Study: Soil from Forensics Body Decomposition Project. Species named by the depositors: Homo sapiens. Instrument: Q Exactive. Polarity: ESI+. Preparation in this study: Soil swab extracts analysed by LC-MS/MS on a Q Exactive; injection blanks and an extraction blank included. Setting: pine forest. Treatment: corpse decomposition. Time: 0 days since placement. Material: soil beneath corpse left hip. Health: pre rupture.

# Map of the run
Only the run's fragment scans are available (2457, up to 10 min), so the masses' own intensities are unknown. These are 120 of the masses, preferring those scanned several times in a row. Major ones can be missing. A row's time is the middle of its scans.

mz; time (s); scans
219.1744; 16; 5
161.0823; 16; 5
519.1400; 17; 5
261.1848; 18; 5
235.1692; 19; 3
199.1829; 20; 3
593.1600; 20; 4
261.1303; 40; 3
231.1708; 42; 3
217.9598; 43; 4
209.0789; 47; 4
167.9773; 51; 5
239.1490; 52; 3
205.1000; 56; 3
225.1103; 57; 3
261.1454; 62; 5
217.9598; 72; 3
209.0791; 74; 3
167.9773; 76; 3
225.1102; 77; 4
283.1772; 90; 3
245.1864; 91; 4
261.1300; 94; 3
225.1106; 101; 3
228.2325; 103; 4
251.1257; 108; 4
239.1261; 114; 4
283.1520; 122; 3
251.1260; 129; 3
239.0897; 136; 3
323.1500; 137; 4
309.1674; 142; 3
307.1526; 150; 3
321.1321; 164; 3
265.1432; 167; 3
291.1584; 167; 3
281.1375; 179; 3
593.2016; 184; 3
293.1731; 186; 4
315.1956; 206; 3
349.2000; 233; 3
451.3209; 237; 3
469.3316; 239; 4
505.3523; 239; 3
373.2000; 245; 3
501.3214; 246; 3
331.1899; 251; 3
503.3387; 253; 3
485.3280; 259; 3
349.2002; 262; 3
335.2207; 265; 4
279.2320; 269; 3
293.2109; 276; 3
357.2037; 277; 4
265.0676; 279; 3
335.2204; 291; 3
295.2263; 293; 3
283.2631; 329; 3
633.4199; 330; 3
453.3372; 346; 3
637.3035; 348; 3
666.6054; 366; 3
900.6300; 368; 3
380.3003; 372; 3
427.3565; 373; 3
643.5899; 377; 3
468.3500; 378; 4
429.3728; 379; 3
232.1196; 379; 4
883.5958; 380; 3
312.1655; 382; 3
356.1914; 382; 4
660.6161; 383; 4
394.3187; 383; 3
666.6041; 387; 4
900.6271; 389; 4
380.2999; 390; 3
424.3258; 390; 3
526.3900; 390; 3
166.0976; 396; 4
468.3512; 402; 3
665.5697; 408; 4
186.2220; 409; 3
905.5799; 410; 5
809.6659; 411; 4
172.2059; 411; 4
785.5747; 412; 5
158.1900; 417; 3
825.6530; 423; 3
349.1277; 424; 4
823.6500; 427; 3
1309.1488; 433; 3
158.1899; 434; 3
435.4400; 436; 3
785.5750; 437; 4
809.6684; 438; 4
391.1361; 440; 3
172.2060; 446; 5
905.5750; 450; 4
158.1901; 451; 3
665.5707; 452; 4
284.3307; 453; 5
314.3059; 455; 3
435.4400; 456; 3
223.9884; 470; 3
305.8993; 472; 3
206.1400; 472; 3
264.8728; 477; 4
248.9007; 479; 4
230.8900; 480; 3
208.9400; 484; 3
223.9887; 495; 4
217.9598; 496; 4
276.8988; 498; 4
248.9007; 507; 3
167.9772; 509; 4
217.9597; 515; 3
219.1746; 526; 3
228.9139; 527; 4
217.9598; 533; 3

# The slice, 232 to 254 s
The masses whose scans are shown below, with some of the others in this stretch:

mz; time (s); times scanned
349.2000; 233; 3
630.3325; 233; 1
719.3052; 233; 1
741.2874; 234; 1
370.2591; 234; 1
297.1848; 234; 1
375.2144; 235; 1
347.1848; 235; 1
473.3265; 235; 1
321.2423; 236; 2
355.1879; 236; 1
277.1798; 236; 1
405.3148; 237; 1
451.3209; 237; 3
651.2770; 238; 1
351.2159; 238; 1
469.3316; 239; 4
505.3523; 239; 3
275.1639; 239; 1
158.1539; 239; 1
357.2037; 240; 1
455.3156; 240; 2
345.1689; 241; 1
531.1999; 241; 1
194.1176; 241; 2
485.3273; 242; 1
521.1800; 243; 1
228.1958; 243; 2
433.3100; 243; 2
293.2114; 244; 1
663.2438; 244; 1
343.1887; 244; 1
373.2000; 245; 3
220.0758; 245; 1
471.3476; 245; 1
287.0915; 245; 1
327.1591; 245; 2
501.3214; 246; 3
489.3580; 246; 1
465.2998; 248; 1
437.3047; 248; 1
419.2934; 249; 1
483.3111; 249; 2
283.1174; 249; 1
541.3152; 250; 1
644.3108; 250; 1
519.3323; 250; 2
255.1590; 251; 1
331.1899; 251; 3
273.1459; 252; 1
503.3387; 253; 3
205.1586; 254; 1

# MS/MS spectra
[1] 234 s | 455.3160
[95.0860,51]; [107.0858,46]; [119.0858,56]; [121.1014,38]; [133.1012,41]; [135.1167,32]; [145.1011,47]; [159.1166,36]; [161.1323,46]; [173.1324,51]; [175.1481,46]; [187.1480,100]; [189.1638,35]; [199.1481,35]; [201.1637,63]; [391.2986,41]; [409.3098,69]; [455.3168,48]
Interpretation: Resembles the [M+H]+ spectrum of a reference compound (C=C(C)C1CCC2(C(=O)O)CCC3(C)C(CCC4C5(C)CCC(=O)C(C)(C)C5C(O)CC43C)C12, m/z 471.3469); the precursor differs by -CH4. That gives C29H42O4 ([M+H]+). The link is tentative.
Peak assignments:
  95.0860 = C7H11+
  107.0858 = C8H11+
  119.0858 = C9H11+
  135.1167 = C10H15+
  145.1011 = C11H13+
  159.1166 = C12H15+
  161.1323 = C12H17+
  173.1324 = C13H17+
  175.1481 = C13H19+
  187.1480 = C14H19+
  189.1638 = C14H21+
  199.1481 = C15H19+
  201.1637 = C15H21+
  391.2986 = C28H39O+ (CH2O2 + H2O lost)
  455.3168 = precursor

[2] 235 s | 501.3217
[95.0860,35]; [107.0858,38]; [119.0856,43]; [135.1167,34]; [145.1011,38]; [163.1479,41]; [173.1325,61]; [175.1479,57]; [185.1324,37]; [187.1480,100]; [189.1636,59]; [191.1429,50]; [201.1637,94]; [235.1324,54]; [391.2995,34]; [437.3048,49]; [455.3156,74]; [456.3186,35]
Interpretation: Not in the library, but it fragments like ilexgeninA (CC1CCC2(C(=O)O)CCC3(C)C(=CCC4C5(C)CCC(O)C(C)(C(=O)O)C5CCC43C)C2C1(C)O) offset by -2.0157 = -H2. Ion C30H45O6+, neutral C30H44O6. The link is tentative.
Peak assignments:
  95.0860 = C7H11+
  107.0858 = C8H11+
  119.0856 = C9H11+
  135.1167 = C10H15+
  145.1011 = C11H13+
  163.1479 = C12H19+
  173.1325 = C13H17+
  175.1479 = C13H19+
  185.1324 = C14H17+
  187.1480 = C14H19+
  189.1636 = C14H21+
  191.1429 = C13H19O+
  201.1637 = C15H21+
  391.2995 = C28H39O+
  437.3048 = C29H41O3+ (CH2O2 + H2O lost)

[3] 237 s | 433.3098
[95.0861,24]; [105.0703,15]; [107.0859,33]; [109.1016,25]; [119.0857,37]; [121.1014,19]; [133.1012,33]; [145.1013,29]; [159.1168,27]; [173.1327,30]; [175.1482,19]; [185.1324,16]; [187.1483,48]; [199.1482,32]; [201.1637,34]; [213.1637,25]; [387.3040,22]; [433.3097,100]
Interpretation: The ion is C30H41O2+. Confidence 1.00.
Peak assignments:
  95.0861 = C7H11+
  105.0703 = C8H9+
  107.0859 = C8H11+
  109.1016 = C8H13+
  119.0857 = C9H11+
  145.1013 = C11H13+
  159.1168 = C12H15+
  173.1327 = C13H17+
  175.1482 = C13H19+
  185.1324 = C14H17+
  187.1483 = C14H19+
  199.1482 = C15H19+
  201.1637 = C15H21+
  213.1637 = C16H21+
  387.3040 = C29H39+ (CH2O2 lost)
  433.3097 = precursor

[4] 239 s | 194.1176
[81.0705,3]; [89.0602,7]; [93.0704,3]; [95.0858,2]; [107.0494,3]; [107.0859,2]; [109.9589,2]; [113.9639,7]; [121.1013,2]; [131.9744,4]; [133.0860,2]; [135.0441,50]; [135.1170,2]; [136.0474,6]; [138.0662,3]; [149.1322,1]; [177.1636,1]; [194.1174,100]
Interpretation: The ion is C11H16NO2+. Confidence 0.99.
Peak assignments:
  81.0705 = C6H9+
  93.0704 = C7H9+
  107.0494 = C7H7O+ (C4H9NO lost)
  107.0859 = C8H11+ (C3H5NO2 lost)
  135.0441 = C8H7O2+ (C3H9N lost)
  135.1170 = C10H15+ (CHNO2 lost)
  194.1174 = precursor

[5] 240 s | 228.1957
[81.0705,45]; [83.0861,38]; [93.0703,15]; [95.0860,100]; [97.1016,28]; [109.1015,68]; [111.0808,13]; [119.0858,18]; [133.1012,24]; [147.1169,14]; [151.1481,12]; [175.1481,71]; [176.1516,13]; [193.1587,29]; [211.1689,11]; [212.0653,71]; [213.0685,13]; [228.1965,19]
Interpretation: The ion is C13H26NO2+. Confidence 0.95.
Peak assignments:
  81.0705 = C6H9+
  83.0861 = C6H11+
  93.0703 = C7H9+
  95.0860 = C7H11+
  97.1016 = C7H13+
  109.1015 = C8H13+
  111.0808 = C7H11O+
  119.0858 = C9H11+
  147.1169 = C11H15+
  151.1481 = C11H19+ (C2H7NO2 lost)
  175.1481 = C13H19+ (2 H2O + NH3 lost)
  193.1587 = C13H21O+ (H2O + NH3 lost)
  211.1689 = C13H23O2+ (NH3 lost)
  228.1965 = precursor

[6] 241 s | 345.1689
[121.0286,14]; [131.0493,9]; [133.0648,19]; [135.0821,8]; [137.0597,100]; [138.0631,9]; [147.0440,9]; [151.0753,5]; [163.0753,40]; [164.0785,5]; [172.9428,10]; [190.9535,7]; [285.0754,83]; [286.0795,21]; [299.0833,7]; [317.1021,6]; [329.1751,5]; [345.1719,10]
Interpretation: The ion is C20H25O5+. Confidence 1.00.
Possible structures (probability):
  0.22 Secoisolariciresinol, COc1cc(CC(CO)C(CO)Cc2ccc(O)c(OC)c2)ccc1O as [M+H-H2O]+
  0.06 3,4-Divanillyltetrahydrofuran, COc1cc(CC2COCC2Cc2ccc(O)c(OC)c2)ccc1O as [M+H]+
  0.72 other
Peak assignments:
  121.0286 = C7H5O2+
  131.0493 = C9H7O+
  133.0648 = C9H9O+
  137.0597 = C8H9O2+
  147.0440 = C9H7O2+
  151.0753 = C9H11O2+
  163.0753 = C10H11O2+
  345.1719 = precursor

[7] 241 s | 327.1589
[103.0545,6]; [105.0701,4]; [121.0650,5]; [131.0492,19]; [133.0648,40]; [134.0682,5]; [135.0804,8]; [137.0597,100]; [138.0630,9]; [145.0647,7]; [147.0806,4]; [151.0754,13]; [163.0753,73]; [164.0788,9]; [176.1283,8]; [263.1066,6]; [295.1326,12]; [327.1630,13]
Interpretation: The ion is C20H23O4+. Confidence 1.00.
Peak assignments:
  103.0545 = C8H7+
  105.0701 = C8H9+
  121.0650 = C8H9O+
  131.0492 = C9H7O+
  133.0648 = C9H9O+
  135.0804 = C9H11O+
  137.0597 = C8H9O2+
  145.0647 = C10H9O+
  147.0806 = C10H11O+
  151.0754 = C9H11O2+
  163.0753 = C10H11O2+
  263.1066 = C18H15O2+
  295.1326 = C19H19O3+ (CH4O lost)
  327.1630 = precursor

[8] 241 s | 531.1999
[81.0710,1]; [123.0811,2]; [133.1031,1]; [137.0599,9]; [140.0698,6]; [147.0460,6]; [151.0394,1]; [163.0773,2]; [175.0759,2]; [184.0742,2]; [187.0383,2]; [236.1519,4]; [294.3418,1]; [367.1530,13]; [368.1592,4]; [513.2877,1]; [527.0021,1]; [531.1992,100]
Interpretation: Tentative composition C29H32NaO8+. Confidence 0.80.
Peak assignments:
  81.0710 = C6H9+
  123.0811 = C8H11O+
  137.0599 = C8H9O2+
  151.0394 = C8H7O3+
  175.0759 = C11H11O2+
  187.0383 = C11H7O3+
  531.1992 = precursor

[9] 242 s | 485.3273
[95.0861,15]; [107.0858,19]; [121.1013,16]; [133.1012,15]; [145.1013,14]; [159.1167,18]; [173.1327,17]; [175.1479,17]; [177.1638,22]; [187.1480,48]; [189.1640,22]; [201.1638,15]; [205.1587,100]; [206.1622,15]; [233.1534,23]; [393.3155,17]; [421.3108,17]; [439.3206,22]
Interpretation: Level 3: related to the [M+H-H2O]+ ion of arjunic acid, CC1(C)CCC2(C(=O)O)CCC3(C)C(=CCC4C5(C)CC(O)C(O)C(C)(C)C5CCC43C)C2C1O, with +O -H2 (+13.9793 Da). Ion formula C30H45O5+. Treat the relationship as a lead only.
Peak assignments:
  95.0861 = C7H11+
  107.0858 = C8H11+
  145.1013 = C11H13+
  159.1167 = C12H15+
  173.1327 = C13H17+
  175.1479 = C13H19+
  177.1638 = C13H21+
  187.1480 = C14H19+
  189.1640 = C14H21+
  201.1638 = C15H21+
  205.1587 = C14H21O+
  421.3108 = C29H41O2+ (CH2O2 + H2O lost)
  439.3206 = C29H43O3+ (CH2O2 lost)

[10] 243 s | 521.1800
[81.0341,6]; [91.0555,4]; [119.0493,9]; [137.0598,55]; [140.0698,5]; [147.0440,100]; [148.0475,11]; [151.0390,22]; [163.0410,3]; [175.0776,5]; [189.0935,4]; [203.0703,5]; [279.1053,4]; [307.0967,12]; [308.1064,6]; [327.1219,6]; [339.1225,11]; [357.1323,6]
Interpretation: Likely formula C29H28O9 ([M+H]+, ion C29H29O9+). Confidence 0.93.
Peak assignments:
  81.0341 = C5H5O+
  119.0493 = C8H7O+
  137.0598 = C8H9O2+
  147.0440 = C9H7O2+
  151.0390 = C8H7O3+
  203.0703 = C12H11O3+
  307.0967 = C19H15O4+
  327.1219 = C19H19O5+
  339.1225 = C20H19O5+
  357.1323 = C20H21O6+

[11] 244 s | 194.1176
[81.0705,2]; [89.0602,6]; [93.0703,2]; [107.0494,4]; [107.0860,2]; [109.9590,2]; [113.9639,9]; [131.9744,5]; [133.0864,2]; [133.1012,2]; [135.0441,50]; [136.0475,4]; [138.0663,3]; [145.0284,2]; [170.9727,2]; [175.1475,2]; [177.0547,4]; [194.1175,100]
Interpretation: The ion is C11H16NO2+. Confidence 0.99.
Peak assignments:
  81.0705 = C6H9+
  93.0703 = C7H9+
  107.0494 = C7H7O+ (C4H9NO lost)
  135.0441 = C8H7O2+ (C3H9N lost)
  194.1175 = precursor

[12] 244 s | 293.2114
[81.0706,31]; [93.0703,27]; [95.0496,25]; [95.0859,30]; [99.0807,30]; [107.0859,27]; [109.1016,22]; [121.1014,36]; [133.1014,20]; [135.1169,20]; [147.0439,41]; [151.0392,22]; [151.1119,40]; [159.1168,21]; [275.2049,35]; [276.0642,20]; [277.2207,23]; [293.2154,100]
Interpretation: Ranked ion formulas (unconfirmed): C18H29O3+ 0.50. If C18H29O3+: peaks explained: 159.1168 C12H15+, 151.1119 C10H15O+, 151.0392 C8H7O3+, 147.0439 C9H7O2+, 135.1169 C10H15+, 109.1016 C8H13+, 107.0859 C8H11+, 99.0807 C6H11O+, 95.0859 C7H11+, 95.0496 C6H7O+, 93.0703 C7H9+, 81.0706 C6H9+. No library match. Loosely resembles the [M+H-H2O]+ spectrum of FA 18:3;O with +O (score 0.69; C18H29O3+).

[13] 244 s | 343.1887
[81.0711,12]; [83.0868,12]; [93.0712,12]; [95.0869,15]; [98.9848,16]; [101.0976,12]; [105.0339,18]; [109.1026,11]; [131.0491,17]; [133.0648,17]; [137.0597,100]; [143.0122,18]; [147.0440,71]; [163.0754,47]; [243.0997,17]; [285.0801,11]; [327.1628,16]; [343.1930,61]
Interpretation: By mass alone: 93.0712 C7H9+, 83.0868 C6H11+, 81.0711 C6H9+. Ranked ion formulas (unconfirmed): C14H32O7P+ 0.26. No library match.

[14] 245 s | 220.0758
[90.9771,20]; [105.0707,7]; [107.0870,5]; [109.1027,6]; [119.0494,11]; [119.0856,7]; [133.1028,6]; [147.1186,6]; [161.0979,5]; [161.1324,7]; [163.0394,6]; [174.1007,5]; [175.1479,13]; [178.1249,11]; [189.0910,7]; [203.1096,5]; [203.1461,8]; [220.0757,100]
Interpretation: By mass alone: 105.0707 C8H9+. Formula: undetermined. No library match.

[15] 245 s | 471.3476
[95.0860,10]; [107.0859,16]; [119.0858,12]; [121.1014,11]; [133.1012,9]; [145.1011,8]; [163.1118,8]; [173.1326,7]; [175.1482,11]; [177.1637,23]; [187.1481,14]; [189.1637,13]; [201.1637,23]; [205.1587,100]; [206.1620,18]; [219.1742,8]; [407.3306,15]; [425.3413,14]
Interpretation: The ion is C30H47O4+. Confidence 1.00.
Peak assignments:
  95.0860 = C7H11+
  107.0859 = C8H11+
  119.0858 = C9H11+
  145.1011 = C11H13+
  163.1118 = C11H15O+
  173.1326 = C13H17+
  175.1482 = C13H19+
  177.1637 = C13H21+
  187.1481 = C14H19+
  189.1637 = C14H21+
  201.1637 = C15H21+
  205.1587 = C14H21O+
  219.1742 = C15H23O+
  407.3306 = C29H43O+ (CH2O2 + H2O lost)
  425.3413 = C29H45O2+ (CH2O2 lost)

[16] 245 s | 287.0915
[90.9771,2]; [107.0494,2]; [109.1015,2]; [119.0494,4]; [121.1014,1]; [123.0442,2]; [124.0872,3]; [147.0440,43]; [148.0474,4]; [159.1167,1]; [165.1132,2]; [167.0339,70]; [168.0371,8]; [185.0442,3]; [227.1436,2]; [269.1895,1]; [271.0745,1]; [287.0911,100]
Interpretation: Level 3: C16H14O5 | [M+H]+ | Sakuranetin or isomer | c1(O)ccc(C2CC(=O)c3c(O)cc(OC)cc3O2)cc1. Compound class: Flavonoids.
Peak assignments:
  107.0494 = C7H7O+
  119.0494 = C8H7O+
  123.0442 = C7H7O2+
  147.0440 = C9H7O2+
  167.0339 = C8H7O4+
  287.0911 = precursor

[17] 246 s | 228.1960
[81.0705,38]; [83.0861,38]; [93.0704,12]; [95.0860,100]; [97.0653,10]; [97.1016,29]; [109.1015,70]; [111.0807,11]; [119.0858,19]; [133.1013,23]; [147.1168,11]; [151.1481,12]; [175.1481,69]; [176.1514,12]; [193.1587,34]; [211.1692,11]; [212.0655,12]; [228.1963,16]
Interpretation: The ion is C13H26NO2+. Confidence 1.00. Class: Fatty Acyls.
Peak assignments:
  81.0705 = C6H9+
  83.0861 = C6H11+
  93.0704 = C7H9+
  95.0860 = C7H11+
  97.0653 = C6H9O+
  97.1016 = C7H13+
  109.1015 = C8H13+
  111.0807 = C7H11O+
  119.0858 = C9H11+
  147.1168 = C11H15+
  151.1481 = C11H19+ (C2H7NO2 lost)
  175.1481 = C13H19+ (2 H2O + NH3 lost)
  193.1587 = C13H21O+ (H2O + NH3 lost)
  211.1692 = C13H23O2+ (NH3 lost)
  228.1963 = precursor

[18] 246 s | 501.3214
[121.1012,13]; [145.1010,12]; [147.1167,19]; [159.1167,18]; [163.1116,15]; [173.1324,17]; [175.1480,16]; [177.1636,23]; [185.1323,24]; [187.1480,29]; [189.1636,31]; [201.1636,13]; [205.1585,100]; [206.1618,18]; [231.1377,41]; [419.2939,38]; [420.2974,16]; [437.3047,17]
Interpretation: The ion is C30H45O6+. Confidence 1.00.
Peak assignments:
  145.1010 = C11H13+
  147.1167 = C11H15+
  159.1167 = C12H15+
  163.1116 = C11H15O+
  173.1324 = C13H17+
  175.1480 = C13H19+
  177.1636 = C13H21+
  185.1323 = C14H17+
  187.1480 = C14H19+
  189.1636 = C14H21+
  201.1636 = C15H21+
  205.1585 = C14H21O+
  231.1377 = C15H19O2+
  419.2939 = C29H39O2+
  437.3047 = C29H41O3+ (CH2O2 + H2O lost)

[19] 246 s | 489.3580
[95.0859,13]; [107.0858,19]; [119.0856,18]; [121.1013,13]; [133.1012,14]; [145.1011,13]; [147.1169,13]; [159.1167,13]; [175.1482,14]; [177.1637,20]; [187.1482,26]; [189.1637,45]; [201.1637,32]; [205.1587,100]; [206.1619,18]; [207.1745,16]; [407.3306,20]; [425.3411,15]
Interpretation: Tentative: euscaphic acid (C30H48O5, [M+H]+), CC1CCC2(C(=O)O)CCC3(C)C(=CCC4C5(C)CC(O)C(O)C(C)(C)C5CCC43C)C2C1(C)O, or a close isomer. Alternative with the same formula: arjunic acid (CC1(C)CCC2(C(=O)O)CCC3(C)C(=CCC4C5(C)CC(O)C(O)C(C)(C)C5CCC43C)C2C1O).
Peak assignments:
  107.0858 = C8H11+
  119.0856 = C9H11+
  145.1011 = C11H13+
  147.1169 = C11H15+
  159.1167 = C12H15+
  175.1482 = C13H19+
  177.1637 = C13H21+
  187.1482 = C14H19+
  189.1637 = C14H21+
  201.1637 = C15H21+
  205.1587 = C14H21O+
  207.1745 = C14H23O+
  407.3306 = C29H43O+
  425.3411 = C29H45O2+ (CH2O2 + H2O lost)

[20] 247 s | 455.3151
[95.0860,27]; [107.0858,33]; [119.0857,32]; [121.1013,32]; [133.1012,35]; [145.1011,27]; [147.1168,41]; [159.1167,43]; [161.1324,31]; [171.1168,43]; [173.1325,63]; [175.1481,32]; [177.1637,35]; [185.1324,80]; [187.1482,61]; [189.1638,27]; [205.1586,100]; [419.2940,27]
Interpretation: Level 3: related to the [M+H-H2O]+ ion of arjunic acid, CC1(C)CCC2(C(=O)O)CCC3(C)C(=CCC4C5(C)CC(O)C(O)C(C)(C)C5CCC43C)C2C1O, with -CH4 (-16.0313 Da). That gives C29H43O4+. Treat the relationship as a lead only.
Peak assignments:
  95.0860 = C7H11+
  107.0858 = C8H11+
  119.0857 = C9H11+
  145.1011 = C11H13+
  147.1168 = C11H15+
  159.1167 = C12H15+
  161.1324 = C12H17+
  171.1168 = C13H15+
  173.1325 = C13H17+
  175.1481 = C13H19+
  177.1637 = C13H21+
  185.1324 = C14H17+
  187.1482 = C14H19+
  189.1638 = C14H21+
  205.1586 = C14H21O+
  419.2940 = C29H39O2+ (2 H2O lost)

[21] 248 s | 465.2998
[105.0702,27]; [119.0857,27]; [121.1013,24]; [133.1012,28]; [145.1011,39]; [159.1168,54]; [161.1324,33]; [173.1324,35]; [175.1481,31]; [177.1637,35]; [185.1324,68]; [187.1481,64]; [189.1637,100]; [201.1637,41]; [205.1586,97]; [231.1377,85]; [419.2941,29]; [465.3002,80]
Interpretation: The ion is C30H41O4+. Confidence 0.95.
Peak assignments:
  105.0702 = C8H9+
  119.0857 = C9H11+
  145.1011 = C11H13+
  159.1168 = C12H15+
  161.1324 = C12H17+
  173.1324 = C13H17+
  175.1481 = C13H19+
  177.1637 = C13H21+
  185.1324 = C14H17+
  187.1481 = C14H19+
  189.1637 = C14H21+
  201.1637 = C15H21+
  205.1586 = C14H21O+
  231.1377 = C15H19O2+
  419.2941 = C29H39O2+ (CH2O2 lost)
  465.3002 = precursor

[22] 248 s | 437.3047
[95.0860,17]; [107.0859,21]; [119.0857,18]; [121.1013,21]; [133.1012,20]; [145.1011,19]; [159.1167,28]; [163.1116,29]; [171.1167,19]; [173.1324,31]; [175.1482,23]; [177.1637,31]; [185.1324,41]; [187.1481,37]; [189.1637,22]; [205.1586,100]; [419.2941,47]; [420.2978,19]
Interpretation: The ion is C29H41O3+. Confidence 1.00.
Peak assignments:
  95.0860 = C7H11+
  107.0859 = C8H11+
  119.0857 = C9H11+
  145.1011 = C11H13+
  159.1167 = C12H15+
  163.1116 = C11H15O+
  171.1167 = C13H15+
  173.1324 = C13H17+
  175.1482 = C13H19+
  177.1637 = C13H21+
  185.1324 = C14H17+
  187.1481 = C14H19+
  189.1637 = C14H21+
  205.1586 = C14H21O+
  419.2941 = C29H39O2+ (H2O lost)

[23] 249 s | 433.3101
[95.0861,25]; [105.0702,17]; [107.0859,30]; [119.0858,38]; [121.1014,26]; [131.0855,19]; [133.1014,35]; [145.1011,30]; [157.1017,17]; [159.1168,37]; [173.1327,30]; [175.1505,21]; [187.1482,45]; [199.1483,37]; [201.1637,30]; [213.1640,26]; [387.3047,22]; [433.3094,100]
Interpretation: The ion is C30H41O2+. Confidence 1.00.
Peak assignments:
  95.0861 = C7H11+
  105.0702 = C8H9+
  107.0859 = C8H11+
  119.0858 = C9H11+
  131.0855 = C10H11+
  145.1011 = C11H13+
  157.1017 = C12H13+
  159.1168 = C12H15+
  173.1327 = C13H17+
  187.1482 = C14H19+
  199.1483 = C15H19+
  201.1637 = C15H21+
  213.1640 = C16H21+
  387.3047 = C29H39+ (CH2O2 lost)
  433.3094 = precursor

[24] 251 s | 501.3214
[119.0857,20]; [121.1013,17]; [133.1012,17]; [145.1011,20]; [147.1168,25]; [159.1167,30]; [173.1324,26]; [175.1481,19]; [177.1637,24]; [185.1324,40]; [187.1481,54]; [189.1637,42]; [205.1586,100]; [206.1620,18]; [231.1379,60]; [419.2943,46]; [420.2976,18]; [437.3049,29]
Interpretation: Likely formula C30H44O6 ([M+H]+, ion C30H45O6+). Confidence 0.91.
Peak assignments:
  119.0857 = C9H11+
  145.1011 = C11H13+
  147.1168 = C11H15+
  159.1167 = C12H15+
  173.1324 = C13H17+
  175.1481 = C13H19+
  177.1637 = C13H21+
  185.1324 = C14H17+
  187.1481 = C14H19+
  189.1637 = C14H21+
  205.1586 = C14H21O+
  231.1379 = C15H19O2+
  419.2943 = C29H39O2+
  437.3049 = C29H41O3+ (CH2O2 + H2O lost)

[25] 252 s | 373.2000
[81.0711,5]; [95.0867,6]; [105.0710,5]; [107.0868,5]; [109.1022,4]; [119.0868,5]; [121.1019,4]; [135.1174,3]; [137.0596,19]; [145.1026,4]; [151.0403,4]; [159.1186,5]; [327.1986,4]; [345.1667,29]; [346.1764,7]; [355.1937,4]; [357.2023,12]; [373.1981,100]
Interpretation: Tentative composition C20H30NaO5+. A better scan would help confirm this. Confidence 0.71.
Peak assignments:
  81.0711 = C6H9+
  95.0867 = C7H11+
  105.0710 = C8H9+
  107.0868 = C8H11+
  109.1022 = C8H13+
  119.0868 = C9H11+
  135.1174 = C10H15+
  137.0596 = C8H9O2+
  151.0403 = C8H7O3+
  345.1667 = C18H26NaO5+ (C2H4 lost)
  346.1764 = C18H27NaO5+•
  373.1981 = precursor

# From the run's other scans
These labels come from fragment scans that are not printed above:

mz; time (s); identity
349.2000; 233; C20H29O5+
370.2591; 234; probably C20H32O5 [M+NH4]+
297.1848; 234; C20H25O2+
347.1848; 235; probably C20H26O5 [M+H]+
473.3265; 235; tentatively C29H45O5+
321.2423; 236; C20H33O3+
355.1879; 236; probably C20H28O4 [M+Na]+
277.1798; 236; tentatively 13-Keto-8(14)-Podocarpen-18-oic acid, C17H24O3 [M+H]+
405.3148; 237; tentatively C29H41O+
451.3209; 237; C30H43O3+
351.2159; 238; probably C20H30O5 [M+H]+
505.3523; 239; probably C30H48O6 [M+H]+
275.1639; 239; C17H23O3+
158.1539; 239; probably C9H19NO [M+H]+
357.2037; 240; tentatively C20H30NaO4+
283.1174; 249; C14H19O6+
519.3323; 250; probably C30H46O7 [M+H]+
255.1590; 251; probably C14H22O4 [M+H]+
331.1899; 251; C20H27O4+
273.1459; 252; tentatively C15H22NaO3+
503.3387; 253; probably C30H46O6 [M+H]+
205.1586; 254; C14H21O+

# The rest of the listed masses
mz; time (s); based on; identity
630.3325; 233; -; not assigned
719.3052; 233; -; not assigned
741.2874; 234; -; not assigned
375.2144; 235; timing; probably [M+Na]+ of the molecule that gives 370.2591 (C20H32O5)
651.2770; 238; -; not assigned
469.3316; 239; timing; probably [M+H-2H2O]+ of the molecule that gives 505.3523 (C30H48O6)
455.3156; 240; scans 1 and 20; probably C29H42O4 [M+H]+
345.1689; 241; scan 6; C20H25O5+
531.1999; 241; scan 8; tentatively C29H32NaO8+
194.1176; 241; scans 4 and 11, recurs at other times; C11H16NO2+ (perhaps background, or a peak's tail)
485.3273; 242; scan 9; C30H45O5+
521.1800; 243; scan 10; probably C29H28O9 [M+H]+
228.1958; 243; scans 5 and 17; C13H26NO2+
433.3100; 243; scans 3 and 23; C30H41O2+
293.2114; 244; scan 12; not assigned
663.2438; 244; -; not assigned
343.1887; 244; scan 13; not assigned
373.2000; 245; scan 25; tentatively C20H30NaO5+
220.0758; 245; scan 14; not assigned
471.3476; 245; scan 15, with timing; probably [M+H-H2O]+ of the molecule that gives 489.3580 (tentatively euscaphic acid or an isomer)
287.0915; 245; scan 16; tentatively Sakuranetin or an isomer, C16H14O5 [M+H]+
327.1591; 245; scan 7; C20H23O4+
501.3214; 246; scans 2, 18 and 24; probably C30H44O6 [M+H]+
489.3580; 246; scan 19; tentatively euscaphic acid or an isomer, C30H48O5 [M+H]+
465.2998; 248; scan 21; C30H41O4+
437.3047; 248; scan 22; C29H41O3+
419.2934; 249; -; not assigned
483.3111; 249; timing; probably [M+H-2H2O]+ of the molecule that gives 519.3323 (C30H46O7)
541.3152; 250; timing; probably [M+Na]+ of the molecule that gives 519.3323 (C30H46O7)
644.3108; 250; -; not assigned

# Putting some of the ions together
- At 234 s, 2 masses probably come from one molecule, C20H32O5: 370.2591 [M+NH4]+ and 375.2144 [M+Na]+.
- At 239 s, 2 masses probably come from one molecule, C30H48O6: 505.3523 [M+H]+ and 469.3316 [M+H-2H2O]+.
- At 246 s, 2 masses probably come from one molecule, tentatively euscaphic acid or an isomer (C30H48O5): 489.3580 [M+H]+ and 471.3476 [M+H-H2O]+.
- At 250 s, 3 masses probably come from one molecule, C30H46O7: 519.3323 [M+H]+, 541.3152 [M+Na]+ and 483.3111 [M+H-2H2O]+.